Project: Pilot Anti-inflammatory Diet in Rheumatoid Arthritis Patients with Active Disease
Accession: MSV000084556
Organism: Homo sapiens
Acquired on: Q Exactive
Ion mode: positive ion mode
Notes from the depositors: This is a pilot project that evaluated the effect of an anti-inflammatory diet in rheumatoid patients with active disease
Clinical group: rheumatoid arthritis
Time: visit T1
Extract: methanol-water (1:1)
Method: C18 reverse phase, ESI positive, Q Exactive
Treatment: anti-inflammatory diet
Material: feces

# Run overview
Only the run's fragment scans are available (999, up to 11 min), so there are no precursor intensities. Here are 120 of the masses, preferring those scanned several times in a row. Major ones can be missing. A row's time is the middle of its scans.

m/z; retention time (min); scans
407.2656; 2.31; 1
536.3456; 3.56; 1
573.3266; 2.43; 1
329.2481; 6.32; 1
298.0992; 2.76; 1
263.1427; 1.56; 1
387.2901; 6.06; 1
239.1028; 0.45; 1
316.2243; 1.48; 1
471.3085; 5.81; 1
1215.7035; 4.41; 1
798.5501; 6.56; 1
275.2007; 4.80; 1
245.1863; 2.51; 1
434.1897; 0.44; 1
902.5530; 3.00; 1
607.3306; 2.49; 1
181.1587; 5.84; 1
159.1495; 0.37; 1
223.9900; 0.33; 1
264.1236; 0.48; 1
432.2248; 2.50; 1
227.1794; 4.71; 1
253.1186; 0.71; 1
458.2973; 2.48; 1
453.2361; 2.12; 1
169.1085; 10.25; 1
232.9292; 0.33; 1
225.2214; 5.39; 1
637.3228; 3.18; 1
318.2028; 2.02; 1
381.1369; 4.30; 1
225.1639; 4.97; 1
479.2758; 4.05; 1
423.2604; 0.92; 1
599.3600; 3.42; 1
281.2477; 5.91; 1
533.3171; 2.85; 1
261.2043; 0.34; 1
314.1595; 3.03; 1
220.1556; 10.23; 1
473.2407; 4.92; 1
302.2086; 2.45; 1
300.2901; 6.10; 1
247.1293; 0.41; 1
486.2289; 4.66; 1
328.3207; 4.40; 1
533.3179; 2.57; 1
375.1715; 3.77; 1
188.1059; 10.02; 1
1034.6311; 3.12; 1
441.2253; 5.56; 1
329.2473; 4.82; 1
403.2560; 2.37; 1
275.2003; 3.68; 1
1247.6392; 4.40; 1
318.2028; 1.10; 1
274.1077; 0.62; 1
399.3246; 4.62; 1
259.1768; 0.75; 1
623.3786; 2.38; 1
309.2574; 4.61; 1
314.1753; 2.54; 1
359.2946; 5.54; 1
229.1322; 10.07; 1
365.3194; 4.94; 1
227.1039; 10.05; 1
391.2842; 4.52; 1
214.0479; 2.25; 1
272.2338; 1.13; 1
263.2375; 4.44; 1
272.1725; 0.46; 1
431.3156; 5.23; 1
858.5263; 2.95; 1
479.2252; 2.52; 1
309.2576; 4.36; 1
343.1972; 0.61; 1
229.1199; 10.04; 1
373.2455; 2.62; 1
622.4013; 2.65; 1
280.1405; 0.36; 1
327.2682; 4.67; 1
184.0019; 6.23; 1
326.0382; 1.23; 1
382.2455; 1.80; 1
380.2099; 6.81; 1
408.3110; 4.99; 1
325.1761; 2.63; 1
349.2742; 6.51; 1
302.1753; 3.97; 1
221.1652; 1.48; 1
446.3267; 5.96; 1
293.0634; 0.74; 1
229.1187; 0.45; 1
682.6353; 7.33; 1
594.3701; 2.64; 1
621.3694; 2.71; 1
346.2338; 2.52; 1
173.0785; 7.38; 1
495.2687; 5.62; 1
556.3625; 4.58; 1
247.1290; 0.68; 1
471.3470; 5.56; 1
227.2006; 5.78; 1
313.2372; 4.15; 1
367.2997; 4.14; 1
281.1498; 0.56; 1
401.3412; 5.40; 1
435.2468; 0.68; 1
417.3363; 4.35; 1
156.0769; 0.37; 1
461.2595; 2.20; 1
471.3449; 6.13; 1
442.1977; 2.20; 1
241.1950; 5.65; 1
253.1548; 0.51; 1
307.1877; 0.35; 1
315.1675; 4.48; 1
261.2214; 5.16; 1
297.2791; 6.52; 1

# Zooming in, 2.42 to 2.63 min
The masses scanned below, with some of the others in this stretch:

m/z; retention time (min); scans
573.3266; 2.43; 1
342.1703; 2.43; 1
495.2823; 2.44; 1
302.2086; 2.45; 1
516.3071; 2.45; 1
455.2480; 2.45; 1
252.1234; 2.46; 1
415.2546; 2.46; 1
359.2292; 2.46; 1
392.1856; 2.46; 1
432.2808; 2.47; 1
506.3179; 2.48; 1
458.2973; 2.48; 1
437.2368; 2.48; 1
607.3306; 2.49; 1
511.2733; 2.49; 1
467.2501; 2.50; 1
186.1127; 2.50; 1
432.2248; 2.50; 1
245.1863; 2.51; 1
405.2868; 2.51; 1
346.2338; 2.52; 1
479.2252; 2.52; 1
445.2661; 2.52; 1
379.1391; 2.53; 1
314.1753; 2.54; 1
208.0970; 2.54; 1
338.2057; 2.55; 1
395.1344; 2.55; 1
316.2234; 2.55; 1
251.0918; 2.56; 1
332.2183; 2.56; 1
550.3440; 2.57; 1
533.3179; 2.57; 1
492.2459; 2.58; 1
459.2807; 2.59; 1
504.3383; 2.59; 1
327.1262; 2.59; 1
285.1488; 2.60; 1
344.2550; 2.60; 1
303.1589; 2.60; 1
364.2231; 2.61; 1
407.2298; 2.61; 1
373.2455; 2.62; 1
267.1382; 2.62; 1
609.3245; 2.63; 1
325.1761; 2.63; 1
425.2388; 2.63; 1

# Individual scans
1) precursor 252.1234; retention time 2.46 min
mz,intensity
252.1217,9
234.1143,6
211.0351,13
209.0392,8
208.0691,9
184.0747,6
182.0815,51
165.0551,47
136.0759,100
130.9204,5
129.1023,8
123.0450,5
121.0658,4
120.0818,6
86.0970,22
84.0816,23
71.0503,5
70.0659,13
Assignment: Level 3: C13H17NO4 | [M+H]+ | Tyr-C4:0 or isomer | OC(=O)C(Cc1ccc(O)cc1)NC(=O)CCC.
Peak formulas, by exact mass:
  71.0503 = C4H7O+ loss of C9H11NO3
  120.0818 = C8H10N+ loss of C5H8O4
  123.0450 = C7H7O2+ loss of C6H11NO2
  136.0759 = C8H10NO+ loss of C5H8O3
  165.0551 = C9H9O3+ loss of C4H9NO
  182.0815 = C9H12NO3+ loss of C4H6O
  252.1217 = precursor

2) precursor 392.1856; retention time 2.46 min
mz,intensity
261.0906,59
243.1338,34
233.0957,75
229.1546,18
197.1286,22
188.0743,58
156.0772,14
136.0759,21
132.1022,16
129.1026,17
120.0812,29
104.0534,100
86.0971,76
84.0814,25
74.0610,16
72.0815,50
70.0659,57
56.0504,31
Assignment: [M+H]+ of C16H29N3O6S; a weak lead is Met-Glu-Leu, CSCCC(N)C(=O)NC(CCC(=O)O)C(=O)NC(CC(C)C)C(=O)O or something close to it.
Peak formulas, by exact mass:
  56.0504 = C3H6N+
  70.0659 = C4H8N+
  72.0815 = C4H10N+
  74.0610 = C3H8NO+
  84.0814 = C5H10N+
  86.0971 = C5H12N+
  104.0534 = C4H10NS+
  120.0812 = C8H10N+
  129.1026 = C6H13N2O+
  132.1022 = C6H14NO2+
  136.0759 = C8H10NO+
  156.0772 = C6H10N3O2+
  188.0743 = C8H14NO2S+
  197.1286 = C10H17N2O2+ loss of C6H13NO4S
  229.1546 = C11H21N2O3+ loss of C5H9NO3S
  233.0957 = C9H17N2O3S+ loss of C7H13NO3
  243.1338 = C11H19N2O4+ loss of C5H11NO2S
  261.0906 = C10H17N2O4S+ loss of C6H13NO2
Chance of each structure for C16H29N3O6S [M+H]+:
  0.08 Met-Glu-Leu, CSCCC(N)C(=O)NC(CCC(=O)O)C(=O)NC(CC(C)C)C(=O)O
  0.06 Met-Glu-Ile, CCC(C)C(NC(=O)C(CCC(=O)O)NC(=O)C(N)CCSC)C(=O)O
  0.86 other

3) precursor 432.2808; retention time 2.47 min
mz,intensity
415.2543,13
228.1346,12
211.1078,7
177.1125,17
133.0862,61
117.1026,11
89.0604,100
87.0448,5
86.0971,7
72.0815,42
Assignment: Ion formula C18H42NO10+; adduct and structure open. Likely class: Organooxygen compounds.
Peak formulas, by exact mass:
  87.0448 = C4H7O2+
  89.0604 = C4H9O2+
  133.0862 = C6H13O3+
  177.1125 = C8H17O4+
  415.2543 = C18H39O10+ loss of NH3

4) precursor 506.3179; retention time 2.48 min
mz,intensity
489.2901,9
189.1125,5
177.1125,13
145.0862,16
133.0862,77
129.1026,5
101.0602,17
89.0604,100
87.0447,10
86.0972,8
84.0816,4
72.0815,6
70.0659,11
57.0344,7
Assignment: Likely formula C21H44O12 ([M+NH4]+, ion C21H48NO12+).
Peak formulas, by exact mass:
  57.0344 = C3H5O+
  87.0447 = C4H7O2+
  89.0604 = C4H9O2+
  101.0602 = C5H9O2+
  133.0862 = C6H13O3+
  145.0862 = C7H13O3+
  177.1125 = C8H17O4+
  189.1125 = C9H17O4+
Chance of each structure for C21H44O12 [M+NH4]+:
  0.06 OCCOCCOCCOCCOCCOCC(O)COCCOCCOCCOCCO (in silico)
  0.06 OCCOCCOCCOCCOCCOCCOCC(O)COCCOCCOCCO (in silico)
  0.88 other

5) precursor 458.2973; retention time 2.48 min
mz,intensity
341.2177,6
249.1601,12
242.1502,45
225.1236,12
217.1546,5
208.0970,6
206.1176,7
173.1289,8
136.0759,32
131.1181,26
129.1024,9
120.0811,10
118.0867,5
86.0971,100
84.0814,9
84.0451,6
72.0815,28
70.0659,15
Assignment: Likely formula C21H39N5O6 ([M+H]+, ion C21H40N5O6+). Likely class: Polypeptides.
Peak formulas, by exact mass:
  70.0659 = C4H8N+
  72.0815 = C4H10N+
  84.0451 = C4H6NO+
  84.0814 = C5H10N+
  86.0971 = C5H12N+
  118.0867 = C5H12NO2+
  120.0811 = C8H10N+
  129.1024 = C6H13N2O+
  131.1181 = C6H15N2O+
  136.0759 = C8H10NO+
  173.1289 = C8H17N2O2+
  206.1176 = C12H16NO2+
  208.0970 = C11H14NO3+
  217.1546 = C10H21N2O3+
  225.1236 = C11H17N2O3+
  242.1502 = C11H20N3O3+
  249.1601 = C14H21N2O2+
Chance of each structure for C21H39N5O6 [M+H]+:
  0.06 CCC(C)C(N)C(=O)NC(CCC(N)=O)C(=O)NC(C(=O)NC(C(=O)O)C(C)C)C(C)C (in silico)
  0.04 CC(C)CC(N)C(=O)NC(CCC(N)=O)C(=O)NC(C(=O)NC(C(=O)O)C(C)C)C(C)C (in silico)
  0.90 other

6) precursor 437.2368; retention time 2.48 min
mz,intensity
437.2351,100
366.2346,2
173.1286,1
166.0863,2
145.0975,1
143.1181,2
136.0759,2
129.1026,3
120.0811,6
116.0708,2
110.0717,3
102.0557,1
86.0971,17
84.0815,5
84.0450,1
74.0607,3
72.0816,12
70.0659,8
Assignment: By mass alone: 145.0975 C6H13N2O2+, 143.1181 C7H15N2O+, 136.0759 C8H10NO+, 129.1026 C6H13N2O+, 120.0811 C8H10N+, 116.0708 C5H10NO2+, 110.0717 C5H8N3+, 102.0557 C4H8NO2+, 86.0971 C5H12N+, 84.0815 C5H10N+, 84.0450 C4H6NO+, 74.0607 C3H8NO+, 72.0816 C4H10N+, 70.0659 C4H8N+. Formula: undetermined. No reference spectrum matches.

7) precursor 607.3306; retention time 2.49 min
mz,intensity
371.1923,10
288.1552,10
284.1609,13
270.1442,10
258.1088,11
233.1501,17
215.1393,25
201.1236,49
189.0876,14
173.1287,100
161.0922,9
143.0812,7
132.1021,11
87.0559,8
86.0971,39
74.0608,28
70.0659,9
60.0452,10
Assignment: By mass alone: 173.1287 C8H17N2O2+, 161.0922 C6H13N2O3+, 132.1021 C6H14NO2+, 87.0559 C3H7N2O+, 86.0971 C5H12N+, 74.0608 C3H8NO+, 70.0659 C4H8N+, 60.0452 C2H6NO+. Formula: undetermined. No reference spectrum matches.

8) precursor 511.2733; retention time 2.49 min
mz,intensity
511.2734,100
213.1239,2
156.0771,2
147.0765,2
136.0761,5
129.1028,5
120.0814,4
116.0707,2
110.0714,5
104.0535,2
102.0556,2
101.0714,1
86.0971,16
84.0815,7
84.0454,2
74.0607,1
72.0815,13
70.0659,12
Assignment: Comes out with scan 4, and together they fit one molecule, C21H44O12, as [M+NH4]+ there and [M+Na]+ here. Without that clue: By mass alone: 156.0771 C6H10N3O2+, 147.0765 C5H11N2O3+, 136.0761 C8H10NO+, 129.1028 C6H13N2O+, 120.0814 C8H10N+, 116.0707 C5H10NO2+, 110.0714 C5H8N3+, 102.0556 C4H8NO2+, 101.0714 C4H9N2O+, 86.0971 C5H12N+, 84.0815 C5H10N+, 74.0607 C3H8NO+, 72.0815 C4H10N+, 70.0659 C4H8N+. Formula: undetermined. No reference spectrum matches.

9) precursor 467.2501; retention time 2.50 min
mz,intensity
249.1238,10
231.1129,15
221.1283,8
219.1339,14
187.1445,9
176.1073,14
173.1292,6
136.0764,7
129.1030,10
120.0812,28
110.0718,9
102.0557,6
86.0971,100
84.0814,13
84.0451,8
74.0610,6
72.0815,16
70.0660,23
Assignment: Likely formula C22H34N4O7 ([M+H]+, ion C22H35N4O7+). Likely class: Polypeptides.
Peak formulas, by exact mass:
  70.0660 = C4H8N+
  72.0815 = C4H10N+
  74.0610 = C3H8NO+
  84.0451 = C4H6NO+
  84.0814 = C5H10N+
  86.0971 = C5H12N+
  102.0557 = C4H8NO2+
  110.0718 = C5H8N3+
  120.0812 = C8H10N+
  129.1030 = C6H13N2O+
  136.0764 = C8H10NO+
  173.1292 = C8H17N2O2+
  176.1073 = C11H14NO+
  187.1445 = C9H19N2O2+
  219.1339 = C9H19N2O4+
  221.1283 = C12H17N2O2+
  231.1129 = C13H15N2O2+
  249.1238 = C13H17N2O3+
Chance of each structure for C22H34N4O7 [M+H]+:
  0.15 CCC(C)C(NC(=O)C(NC(=O)C(N)Cc1ccccc1)C(C)O)C(=O)NC(CO)C(=O)O (in silico)
  0.85 other

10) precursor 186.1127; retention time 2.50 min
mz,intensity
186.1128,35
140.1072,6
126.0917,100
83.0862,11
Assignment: Ion formula C9H16NO3+; adduct and structure open.
Peak formulas, by exact mass:
  83.0862 = C6H11+ loss of C3H5NO3
  126.0917 = C7H12NO+ loss of C2H4O2
  140.1072 = C8H14NO+ loss of CH2O2
  186.1128 = precursor

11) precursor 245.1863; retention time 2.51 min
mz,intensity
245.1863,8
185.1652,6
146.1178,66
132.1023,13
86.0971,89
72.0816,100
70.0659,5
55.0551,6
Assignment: Likely formula C12H24N2O3 ([M+H]+, ion C12H25N2O3+). Likely class: Carboxylic acids and derivatives.
Peak formulas, by exact mass:
  55.0551 = C4H7+ loss of C8H18N2O3
  70.0659 = C4H8N+ loss of C8H17NO3
  72.0816 = C4H10N+ loss of C8H15NO3
  86.0971 = C5H12N+ loss of C7H13NO3
  132.1023 = C6H14NO2+ loss of C6H11NO
  146.1178 = C7H16NO2+ loss of C5H9NO
  185.1652 = C10H21N2O+ loss of C2H4O2
  245.1863 = precursor

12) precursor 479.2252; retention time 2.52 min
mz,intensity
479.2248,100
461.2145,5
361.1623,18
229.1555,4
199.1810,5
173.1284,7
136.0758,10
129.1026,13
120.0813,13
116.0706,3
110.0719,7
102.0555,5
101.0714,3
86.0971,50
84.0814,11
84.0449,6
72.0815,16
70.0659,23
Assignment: Mass differences fit H2O to 461.2145. By mass alone: 136.0758 C8H10NO+, 129.1026 C6H13N2O+, 120.0813 C8H10N+, 116.0706 C5H10NO2+, 110.0719 C5H8N3+, 102.0555 C4H8NO2+, 101.0714 C4H9N2O+, 86.0971 C5H12N+, 84.0814 C5H10N+, 84.0449 C4H6NO+, 72.0815 C4H10N+, 70.0659 C4H8N+. Candidate ion formulas, none certain: C21H31N6O7+, score 0.32; C20H35N2O11+, score 0.11. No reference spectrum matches.

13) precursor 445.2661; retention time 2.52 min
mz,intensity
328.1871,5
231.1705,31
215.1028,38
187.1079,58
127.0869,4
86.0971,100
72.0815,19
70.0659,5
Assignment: Likely formula C20H36N4O7 ([M+H]+, ion C20H37N4O7+). Likely class: Polypeptides.
Peak formulas, by exact mass:
  70.0659 = C4H8N+
  72.0815 = C4H10N+
  86.0971 = C5H12N+
  127.0869 = C6H11N2O+
  187.1079 = C8H15N2O3+
  215.1028 = C9H15N2O4+
  231.1705 = C11H23N2O3+
  328.1871 = C15H26N3O5+ loss of C5H11NO2
Chance of each structure for C20H36N4O7 [M+H]+:
  0.16 CC(C)CC(NC(=O)C(NC(=O)C(N)CC(=O)O)C(C)C)C(=O)NC(C(=O)O)C(C)C (in silico)
  0.03 CCC(C)C(NC(=O)C(NC(=O)C(N)CC(=O)O)C(C)C)C(=O)NC(C(=O)O)C(C)C (in silico)
  0.81 other

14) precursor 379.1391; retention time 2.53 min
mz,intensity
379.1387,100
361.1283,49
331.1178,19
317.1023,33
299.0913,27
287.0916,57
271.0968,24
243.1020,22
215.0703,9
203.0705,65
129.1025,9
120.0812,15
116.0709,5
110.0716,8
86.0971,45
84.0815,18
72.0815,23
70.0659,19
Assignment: Mass differences fit H2O to 361.1283. By mass alone: 129.1025 C6H13N2O+, 120.0812 C8H10N+, 116.0709 C5H10NO2+, 110.0716 C5H8N3+, 86.0971 C5H12N+, 84.0815 C5H10N+, 72.0815 C4H10N+, 70.0659 C4H8N+. Formula: undetermined. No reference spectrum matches.

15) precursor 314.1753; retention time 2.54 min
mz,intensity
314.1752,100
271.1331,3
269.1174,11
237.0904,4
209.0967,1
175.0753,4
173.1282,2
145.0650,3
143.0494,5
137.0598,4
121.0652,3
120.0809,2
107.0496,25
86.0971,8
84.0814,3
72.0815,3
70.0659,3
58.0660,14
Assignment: Lotusine, COc1cc2c(cc1O)CC[N+](C)(C)C2Cc1ccc(O)cc1 or a close isomer (C19H24NO3, [M]+). Likely class: Isoquinolines and derivatives.
Peak formulas, by exact mass:
  58.0660 = C3H8N+
  70.0659 = C4H8N+
  72.0815 = C4H10N+
  84.0814 = C5H10N+
  86.0971 = C5H12N+
  107.0496 = C7H7O+
  120.0809 = C8H10N+ loss of C11H14O3
  121.0652 = C8H9O+ loss of C11H15NO2
  137.0598 = C8H9O2+ loss of C11H15NO
  143.0494 = C10H7O+ loss of C9H17NO2
  145.0650 = C10H9O+ loss of C9H15NO2
  175.0753 = C11H11O2+ loss of C8H13NO
  209.0967 = C15H13O+ loss of C4H11NO2
  269.1174 = C17H17O3+ loss of C2H7N
  271.1331 = C17H19O3+ loss of C2H5N
  314.1752 = precursor
Chance of each structure:
  0.26 Lotusine, COc1cc2c(cc1O)CC[N+](C)(C)C2Cc1ccc(O)cc1 as [M]+
  0.12 Magnocurarine, COc1cc2c(cc1O)C(Cc1ccc([O-])cc1)[N+](C)(C)CC2 as [M]+
  0.08 Oblongine, COc1ccc2c(c1O)C(Cc1ccc(O)cc1)[N+](C)(C)CC2 as [M]+
  0.54 other

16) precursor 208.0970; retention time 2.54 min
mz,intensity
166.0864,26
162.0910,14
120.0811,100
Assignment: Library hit: N-acetylphenylalanine; C11H13NO3; [M+H]+; CC(O)=NC(Cc1ccccc1)C(=O)O. (Organic acids and derivatives > Carboxylic acids and derivatives).
Peak formulas, by exact mass:
  120.0811 = C8H10N+ phenylalanine immonium
  162.0910 = C10H12NO+ loss of CH2O2
  166.0864 = C9H12NO2+ loss of C2H2O

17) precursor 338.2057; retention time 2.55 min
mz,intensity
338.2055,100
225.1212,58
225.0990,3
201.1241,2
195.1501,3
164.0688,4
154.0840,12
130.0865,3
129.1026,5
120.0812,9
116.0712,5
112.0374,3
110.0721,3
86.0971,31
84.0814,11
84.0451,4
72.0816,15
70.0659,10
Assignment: Likely formula C15H29N3O4 ([M+Na]+, ion C15H29N3NaO4+).
Peak formulas, by exact mass:
  70.0659 = C4H8N+
  72.0816 = C4H10N+
  84.0451 = C4H6NO+
  84.0814 = C5H10N+
  86.0971 = C5H12N+
  110.0721 = C5H8N3+
  112.0374 = C3H7NNaO2+
  116.0712 = C5H10NO2+
  120.0812 = C8H10N+
  129.1026 = C6H13N2O+
  130.0865 = C6H12NO2+
  154.0840 = C6H13NNaO2+ loss of C9H16N2O2
  164.0688 = C7H11NNaO2+ loss of C8H18N2O2
  195.1501 = C11H19N2O+ loss of C4H10NNaO3
  201.1241 = C9H17N2O3+ loss of C6H12NNaO
  225.1212 = C9H18N2NaO3+ loss of C6H11NO
  338.2055 = precursor

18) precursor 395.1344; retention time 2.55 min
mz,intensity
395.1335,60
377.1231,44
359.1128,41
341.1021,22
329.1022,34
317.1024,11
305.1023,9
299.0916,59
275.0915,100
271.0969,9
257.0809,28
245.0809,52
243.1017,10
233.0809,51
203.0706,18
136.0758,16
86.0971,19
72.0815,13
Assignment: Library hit: aloesin; C19H22O9; [M+H]+; O=c1cc(CC(C)=O)oc2c(C3OC(CO)C(O)C(O)C3O)c(O)cc(C)c12. Isomers are not excluded. (Organic oxygen compounds / Organooxygen compounds).
Peak formulas, by exact mass:
  203.0706 = C12H11O3+ loss of C7H12O6
  233.0809 = C13H13O4+ loss of C6H10O5
  243.1017 = C15H15O3+ loss of C4H8O6
  245.0809 = C14H13O4+ loss of C5H10O5
  257.0809 = C15H13O4+ loss of C4H10O5
  271.0969 = C16H15O4+ loss of C3H8O5
  275.0915 = C15H15O5+ loss of C4H8O4
  299.0916 = C17H15O5+
  305.1023 = C16H17O6+ loss of C3H6O3
  317.1024 = C17H17O6+ loss of C2H6O3
  329.1022 = C18H17O6+
  341.1021 = C19H17O6+ loss of 3 H2O
  359.1128 = C19H19O7+ loss of 2 H2O
  377.1231 = C19H21O8+ loss of H2O
  395.1335 = precursor

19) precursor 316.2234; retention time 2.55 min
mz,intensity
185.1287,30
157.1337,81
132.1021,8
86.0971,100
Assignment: Elutes with scan 17, and the two masses fit one molecule, C15H29N3O4, as [M+Na]+ there and [M+H]+ here. The ion is then C15H30N3O4+.
Peak formulas, by exact mass:
  86.0971 = C5H12N+
  132.1021 = C6H14NO2+ loss of C9H16N2O2
  157.1337 = C8H17N2O+ loss of C7H13NO3
  185.1287 = C9H17N2O2+ loss of C6H13NO2
Chance of each structure for C15H29N3O4 [M+H]+:
  0.08 Ala-Ile-Ile, CCC(C)C(NC(=O)C(NC(=O)C(C)N)C(C)CC)C(=O)O
  0.06 Ala-Ile-Leu, CCC(C)C(NC(=O)C(C)N)C(=O)NC(CC(C)C)C(=O)O
  0.05 Ala-Leu-Ile, CCC(C)C(NC(=O)C(CC(C)C)NC(=O)C(C)N)C(=O)O
  0.03 Ala-Leu-Leu, CC(C)CC(NC(=O)C(CC(C)C)NC(=O)C(C)N)C(=O)O
  0.78 other

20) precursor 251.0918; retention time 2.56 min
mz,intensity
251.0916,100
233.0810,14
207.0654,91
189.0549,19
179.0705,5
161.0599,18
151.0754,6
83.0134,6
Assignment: Likely formula C13H14O5 ([M+H]+, ion C13H15O5+).
Peak formulas, by exact mass:
  83.0134 = C4H3O2+ loss of C9H12O3
  151.0754 = C9H11O2+ loss of C4H4O3
  161.0599 = C10H9O2+ loss of C3H6O3
  179.0705 = C10H11O3+ loss of C3H4O2
  189.0549 = C11H9O3+ loss of C2H6O2
  207.0654 = C11H11O4+ loss of C2H4O
  233.0810 = C13H13O4+ loss of H2O
  251.0916 = precursor

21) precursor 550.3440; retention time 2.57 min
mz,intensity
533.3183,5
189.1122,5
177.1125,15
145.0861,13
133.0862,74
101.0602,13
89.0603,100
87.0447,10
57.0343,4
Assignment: [M+NH4]+ of C23H48O13; a weak lead is OCCOCCOCCOCC(COCCOCCO)(COCCOCCO)COCCOCCO or something close to it.
Peak formulas, by exact mass:
  57.0343 = C3H5O+
  87.0447 = C4H7O2+
  89.0603 = C4H9O2+
  101.0602 = C5H9O2+
  133.0862 = C6H13O3+
  145.0861 = C7H13O3+
  177.1125 = C8H17O4+
  189.1122 = C9H17O4+
  533.3183 = C23H49O13+ loss of NH3

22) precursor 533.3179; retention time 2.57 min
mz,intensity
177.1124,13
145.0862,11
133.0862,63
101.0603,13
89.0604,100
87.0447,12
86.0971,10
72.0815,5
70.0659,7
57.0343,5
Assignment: Elutes with scan 21, and together they fit one molecule, C23H48O13, as [M+NH4]+ there and [M+H]+ here. Without that clue: By mass alone: 145.0862 C7H13O3+, 133.0862 C6H13O3+, 101.0603 C5H9O2+, 89.0604 C4H9O2+, 87.0447 C4H7O2+, 86.0971 C5H12N+, 70.0659 C4H8N+. Formula: undetermined. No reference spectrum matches.

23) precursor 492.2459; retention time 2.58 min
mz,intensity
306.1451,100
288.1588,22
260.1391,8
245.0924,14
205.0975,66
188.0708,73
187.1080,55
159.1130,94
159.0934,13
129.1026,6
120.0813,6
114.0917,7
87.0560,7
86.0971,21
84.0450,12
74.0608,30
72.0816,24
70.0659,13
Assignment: Likely formula C23H33N5O7 ([M+H]+, ion C23H34N5O7+).
Peak formulas, by exact mass:
  70.0659 = C4H8N+
  72.0816 = C4H10N+
  74.0608 = C3H8NO+
  84.0450 = C4H6NO+
  86.0971 = C5H12N+
  87.0560 = C3H7N2O+
  114.0917 = C6H12NO+
  120.0813 = C8H10N+
  129.1026 = C6H13N2O+
  159.1130 = C7H15N2O2+
  187.1080 = C8H15N2O3+
  188.0708 = C11H10NO2+
  205.0975 = C11H13N2O2+
  245.0924 = C13H13N2O3+
  306.1451 = C15H20N3O4+ loss of C8H14N2O3
Chance of each structure for C23H33N5O7 [M+H]+:
  0.21 CC(C)C(NC(=O)C(N)CO)C(=O)NC(C(=O)NC(Cc1c[nH]c2ccccc12)C(=O)O)C(C)O (in silico)
  0.79 other

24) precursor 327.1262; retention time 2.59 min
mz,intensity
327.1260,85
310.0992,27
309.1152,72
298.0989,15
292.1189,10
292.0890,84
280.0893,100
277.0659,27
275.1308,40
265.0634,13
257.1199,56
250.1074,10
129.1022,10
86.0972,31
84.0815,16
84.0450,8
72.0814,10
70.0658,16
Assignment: [M+H]+ of C19H19ClN2O; a weak lead is OC1Cc2cccnc2C(=C2CCNCC2)c2ccc(Cl)cc21 or something close to it. Likely class: Benzazepines.
Peak formulas, by exact mass:
  70.0658 = C4H8N+
  72.0814 = C4H10N+
  84.0450 = C4H6NO+
  84.0815 = C5H10N+
  86.0972 = C5H12N+
  129.1022 = C6H13N2O+ loss of C13H7Cl
  257.1199 = C19H15N+•
  277.0659 = C18H12ClN+•
  280.0893 = C18H15ClN+ loss of CH5NO
  292.0890 = C19H15ClN+ loss of H2O + NH3
  309.1152 = C19H18ClN2+ loss of H2O
  310.0992 = C19H17ClNO+ loss of NH3
  327.1260 = precursor
Chance of each structure for C19H19ClN2O [M+H]+:
  0.11 OC1Cc2cccnc2C(=C2CCNCC2)c2ccc(Cl)cc21
  0.09 OC1Cc2cc(Cl)ccc2C(=C2CCNCC2)c2ncccc21
  0.04 [O-][n+]1cccc2c1C(=C1CCNCC1)c1ccc(Cl)cc1CC2
  0.03 OC1(C2CCNCC2)c2ccc(Cl)cc2C=Cc2cccnc21
  0.73 other

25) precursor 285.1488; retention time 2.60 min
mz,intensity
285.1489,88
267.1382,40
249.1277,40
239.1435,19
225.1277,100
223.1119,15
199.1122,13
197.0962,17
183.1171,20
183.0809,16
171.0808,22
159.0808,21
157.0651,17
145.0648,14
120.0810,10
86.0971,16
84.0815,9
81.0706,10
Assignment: The ion is best explained as C18H21O3+.
Peak formulas, by exact mass:
  81.0706 = C6H9+
  145.0648 = C10H9O+ loss of C8H12O2
  157.0651 = C11H9O+ loss of C7H12O2
  159.0808 = C11H11O+ loss of C7H10O2
  171.0808 = C12H11O+ loss of C6H10O2
  183.0809 = C13H11O+ loss of C5H10O2
  183.1171 = C14H15+ loss of C4H6O3
  197.0962 = C14H13O+ loss of C4H8O2
  199.1122 = C14H15O+ loss of C4H6O2
  223.1119 = C16H15O+ loss of C2H6O2
  225.1277 = C16H17O+ loss of C2H4O2
  239.1435 = C17H19O+ loss of CH2O2
  249.1277 = C18H17O+ loss of 2 H2O
  267.1382 = C18H19O2+ loss of H2O
  285.1489 = precursor

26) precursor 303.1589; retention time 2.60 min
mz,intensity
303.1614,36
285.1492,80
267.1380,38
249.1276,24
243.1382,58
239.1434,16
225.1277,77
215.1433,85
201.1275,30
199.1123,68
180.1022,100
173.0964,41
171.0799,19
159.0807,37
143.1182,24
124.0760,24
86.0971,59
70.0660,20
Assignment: Mass differences fit H2O to 285.1492, 2 H2O to 267.1380, 3 H2O to 249.1276, C2H4O2 to 243.1382. By mass alone: 143.1182 C7H15N2O+, 124.0760 C7H10NO+, 86.0971 C5H12N+. Formula: undetermined. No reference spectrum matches.

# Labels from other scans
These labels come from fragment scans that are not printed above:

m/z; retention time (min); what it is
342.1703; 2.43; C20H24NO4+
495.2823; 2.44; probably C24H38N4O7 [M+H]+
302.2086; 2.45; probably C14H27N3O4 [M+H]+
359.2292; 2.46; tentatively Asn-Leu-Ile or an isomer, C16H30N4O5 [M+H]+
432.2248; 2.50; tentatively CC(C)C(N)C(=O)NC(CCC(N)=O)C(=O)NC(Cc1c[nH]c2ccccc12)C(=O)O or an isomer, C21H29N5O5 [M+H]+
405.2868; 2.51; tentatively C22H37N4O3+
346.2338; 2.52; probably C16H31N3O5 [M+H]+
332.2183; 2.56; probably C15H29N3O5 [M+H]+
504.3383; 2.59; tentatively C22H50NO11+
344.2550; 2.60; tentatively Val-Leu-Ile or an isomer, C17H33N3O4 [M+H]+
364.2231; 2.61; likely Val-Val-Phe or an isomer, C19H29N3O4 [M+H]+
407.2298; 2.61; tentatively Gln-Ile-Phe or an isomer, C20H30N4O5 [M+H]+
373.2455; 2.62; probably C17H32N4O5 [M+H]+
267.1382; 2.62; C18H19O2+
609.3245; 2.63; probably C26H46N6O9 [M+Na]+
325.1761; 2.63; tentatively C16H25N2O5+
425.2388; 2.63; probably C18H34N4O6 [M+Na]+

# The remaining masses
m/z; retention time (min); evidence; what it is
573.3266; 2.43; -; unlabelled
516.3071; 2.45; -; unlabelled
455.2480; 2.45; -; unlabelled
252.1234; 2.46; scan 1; tentatively Tyr-C4:0 or an isomer, C13H17NO4 [M+H]+
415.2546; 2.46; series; likely an ethoxylated polymer, one of a series with steps of C2H4O
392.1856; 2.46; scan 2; tentatively Met-Glu-Leu or an isomer, C16H29N3O6S [M+H]+
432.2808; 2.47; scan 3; C18H42NO10+
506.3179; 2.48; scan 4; probably C21H44O12 [M+NH4]+, in a PEG-type series, so probably a contaminant
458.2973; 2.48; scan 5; probably C21H39N5O6 [M+H]+
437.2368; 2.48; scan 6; unlabelled
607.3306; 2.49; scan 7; unlabelled
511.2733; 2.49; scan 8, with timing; probably [M+Na]+ of the molecule that gives 506.3179 (C21H44O12), in a PEG-type series, so probably a contaminant
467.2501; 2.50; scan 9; probably C22H34N4O7 [M+H]+
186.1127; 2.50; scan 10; C9H16NO3+
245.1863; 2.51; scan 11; probably C12H24N2O3 [M+H]+
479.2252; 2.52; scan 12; unlabelled
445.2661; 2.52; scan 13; probably C20H36N4O7 [M+H]+
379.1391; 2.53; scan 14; unlabelled
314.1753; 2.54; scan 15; Lotusine or an isomer, C19H24NO3 [M]+
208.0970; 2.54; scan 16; putatively N-acetylphenylalanine, C11H13NO3 [M+H]+
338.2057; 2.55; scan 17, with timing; probably [M+Na]+ of the molecule that gives 316.2234 (C15H29N3O4)
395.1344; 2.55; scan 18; putatively aloesin, C19H22O9 [M+H]+
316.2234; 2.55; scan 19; probably C15H29N3O4 [M+H]+
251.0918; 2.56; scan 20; probably C13H14O5 [M+H]+
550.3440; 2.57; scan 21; tentatively OCCOCCOCCOCC(COCCOCCO)(COCCOCCO)COCCOCCO or an isomer, C23H48O13 [M+NH4]+, usually a lab contaminant
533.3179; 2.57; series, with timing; probably [M+H]+ of the molecule that gives 550.3440 (tentatively OCCOCCOCCOCC(COCCOCCO)(COCCOCCO)COCCOCCO or an isomer), usually a lab contaminant
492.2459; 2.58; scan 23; probably C23H33N5O7 [M+H]+
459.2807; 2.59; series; likely an ethoxylated polymer, one of a series with steps of C2H4O
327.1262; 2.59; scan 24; tentatively OC1Cc2cccnc2C(=C2CCNCC2)c2ccc(Cl)cc21 or an isomer, C19H19ClN2O [M+H]+
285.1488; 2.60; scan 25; C18H21O3+
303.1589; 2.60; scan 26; unlabelled

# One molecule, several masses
- At 2.48 min, 2 masses probably come from one molecule, C21H44O12, in a PEG-type series, so probably a contaminant: 506.3179 [M+NH4]+ and 511.2733 [M+Na]+.
- At 2.55 min, 2 masses probably come from one molecule, C15H29N3O4: 316.2234 [M+H]+ and 338.2057 [M+Na]+.
- At 2.57 min, 2 masses probably come from one molecule, tentatively OCCOCCOCCOCC(COCCOCCO)(COCCOCCO)COCCOCCO or an isomer (C23H48O13), usually a lab contaminant: 550.3440 [M+NH4]+ and 533.3179 [M+H]+.